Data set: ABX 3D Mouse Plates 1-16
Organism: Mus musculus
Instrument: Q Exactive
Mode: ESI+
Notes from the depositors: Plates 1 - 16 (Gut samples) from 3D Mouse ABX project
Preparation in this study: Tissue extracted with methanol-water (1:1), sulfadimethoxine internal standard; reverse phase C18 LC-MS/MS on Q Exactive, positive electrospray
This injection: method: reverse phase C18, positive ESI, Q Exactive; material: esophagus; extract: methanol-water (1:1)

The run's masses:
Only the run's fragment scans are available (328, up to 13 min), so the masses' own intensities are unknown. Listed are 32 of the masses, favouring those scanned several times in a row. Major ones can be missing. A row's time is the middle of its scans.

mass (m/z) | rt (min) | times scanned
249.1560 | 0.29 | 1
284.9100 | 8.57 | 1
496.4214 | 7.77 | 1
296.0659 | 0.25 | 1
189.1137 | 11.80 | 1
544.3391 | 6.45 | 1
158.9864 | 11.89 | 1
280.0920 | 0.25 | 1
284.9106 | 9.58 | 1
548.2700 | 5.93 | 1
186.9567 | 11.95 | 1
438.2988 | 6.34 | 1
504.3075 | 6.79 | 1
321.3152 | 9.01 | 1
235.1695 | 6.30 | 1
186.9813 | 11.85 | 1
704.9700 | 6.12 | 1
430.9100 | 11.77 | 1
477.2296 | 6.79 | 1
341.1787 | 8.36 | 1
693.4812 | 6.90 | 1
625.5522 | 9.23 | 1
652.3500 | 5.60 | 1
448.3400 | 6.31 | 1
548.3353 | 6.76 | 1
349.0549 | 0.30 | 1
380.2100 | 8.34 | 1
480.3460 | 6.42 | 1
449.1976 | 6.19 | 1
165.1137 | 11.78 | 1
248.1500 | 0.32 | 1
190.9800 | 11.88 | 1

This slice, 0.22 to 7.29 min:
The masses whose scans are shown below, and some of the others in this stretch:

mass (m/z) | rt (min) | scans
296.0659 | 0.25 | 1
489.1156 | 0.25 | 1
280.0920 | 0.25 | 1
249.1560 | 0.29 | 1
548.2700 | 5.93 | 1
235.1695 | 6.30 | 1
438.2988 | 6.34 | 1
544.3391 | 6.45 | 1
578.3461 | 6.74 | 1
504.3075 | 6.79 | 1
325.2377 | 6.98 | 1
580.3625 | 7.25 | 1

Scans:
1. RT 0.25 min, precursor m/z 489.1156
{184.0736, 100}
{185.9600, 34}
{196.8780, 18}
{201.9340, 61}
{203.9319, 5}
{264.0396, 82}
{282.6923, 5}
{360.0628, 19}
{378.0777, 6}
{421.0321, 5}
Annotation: The ion is C14H27N4O11P2+. Estimated probability 1.00. Likely class: Pyrimidine nucleotides.
Peak formulas, by exact mass: 360.0628 C10H20NO9P2+ | 201.9340 C4N2O4P2+• | 184.0736 C5H15NO4P+

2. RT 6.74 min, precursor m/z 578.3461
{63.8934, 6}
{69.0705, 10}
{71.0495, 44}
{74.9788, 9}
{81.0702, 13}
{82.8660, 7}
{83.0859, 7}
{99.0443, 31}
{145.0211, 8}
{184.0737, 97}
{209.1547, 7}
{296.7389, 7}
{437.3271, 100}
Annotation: The ion is C28H53NO9P+. Estimated probability 0.96. Likely class: Glycerophospholipids.
Peak formulas, by exact mass: 437.3271 C26H45O5+ | 209.1547 C13H21O2+ | 184.0737 C5H15NO4P+ | 99.0443 C5H7O2+ | 83.0859 C6H11+ | 81.0702 C6H9+ | 71.0495 C4H7O+ | 69.0705 C5H9+

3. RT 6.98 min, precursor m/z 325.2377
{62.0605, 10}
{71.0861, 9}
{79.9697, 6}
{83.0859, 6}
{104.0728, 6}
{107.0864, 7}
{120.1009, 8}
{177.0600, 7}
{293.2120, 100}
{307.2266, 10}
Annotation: Ion C19H33O4+, likely [M+H]+ of C19H32O4; structure open. Estimated probability 0.73.
Peak formulas, by exact mass: 307.2266 C19H31O3+ loss of H2O | 293.2120 C18H29O3+ loss of CH4O | 107.0864 C8H11+ | 83.0859 C6H11+ | 71.0861 C5H11+

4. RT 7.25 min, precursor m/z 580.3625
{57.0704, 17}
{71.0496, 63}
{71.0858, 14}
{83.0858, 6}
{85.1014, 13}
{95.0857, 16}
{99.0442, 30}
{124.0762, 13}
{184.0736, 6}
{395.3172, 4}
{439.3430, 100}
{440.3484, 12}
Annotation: The ion is C28H55NO9P+. Estimated probability 1.00. Likely class: Glycerophospholipids.
Peak formulas, by exact mass: 439.3430 C26H47O5+ | 395.3172 C24H43O4+ | 184.0736 C5H15NO4P+ | 124.0762 C7H10NO+ | 99.0442 C5H7O2+ | 95.0857 C7H11+ | 85.1014 C6H13+ | 83.0858 C6H11+ | 71.0858 C5H11+ | 71.0496 C4H7O+ | 57.0704 C4H9+

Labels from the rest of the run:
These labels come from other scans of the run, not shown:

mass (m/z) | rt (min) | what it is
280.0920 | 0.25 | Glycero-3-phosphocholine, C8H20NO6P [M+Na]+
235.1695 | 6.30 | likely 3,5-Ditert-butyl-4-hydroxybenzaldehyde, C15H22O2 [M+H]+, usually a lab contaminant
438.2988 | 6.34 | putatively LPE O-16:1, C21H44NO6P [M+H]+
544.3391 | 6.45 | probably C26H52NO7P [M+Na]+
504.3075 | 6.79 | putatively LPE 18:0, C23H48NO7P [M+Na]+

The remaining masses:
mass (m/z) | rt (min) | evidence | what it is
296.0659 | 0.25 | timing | probably [M+K]+ of the molecule that gives 280.0920 (Glycero-3-phosphocholine)
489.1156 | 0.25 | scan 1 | C14H27N4O11P2+
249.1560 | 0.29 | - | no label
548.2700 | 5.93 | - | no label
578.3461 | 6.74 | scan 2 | C28H53NO9P+
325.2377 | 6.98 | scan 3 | probably C19H32O4 [M+H]+
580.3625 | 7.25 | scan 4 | C28H55NO9P+

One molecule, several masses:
- At 0.25 min, 2 masses probably come from one molecule, Glycero-3-phosphocholine (C8H20NO6P): 280.0920 [M+Na]+ and 296.0659 [M+K]+.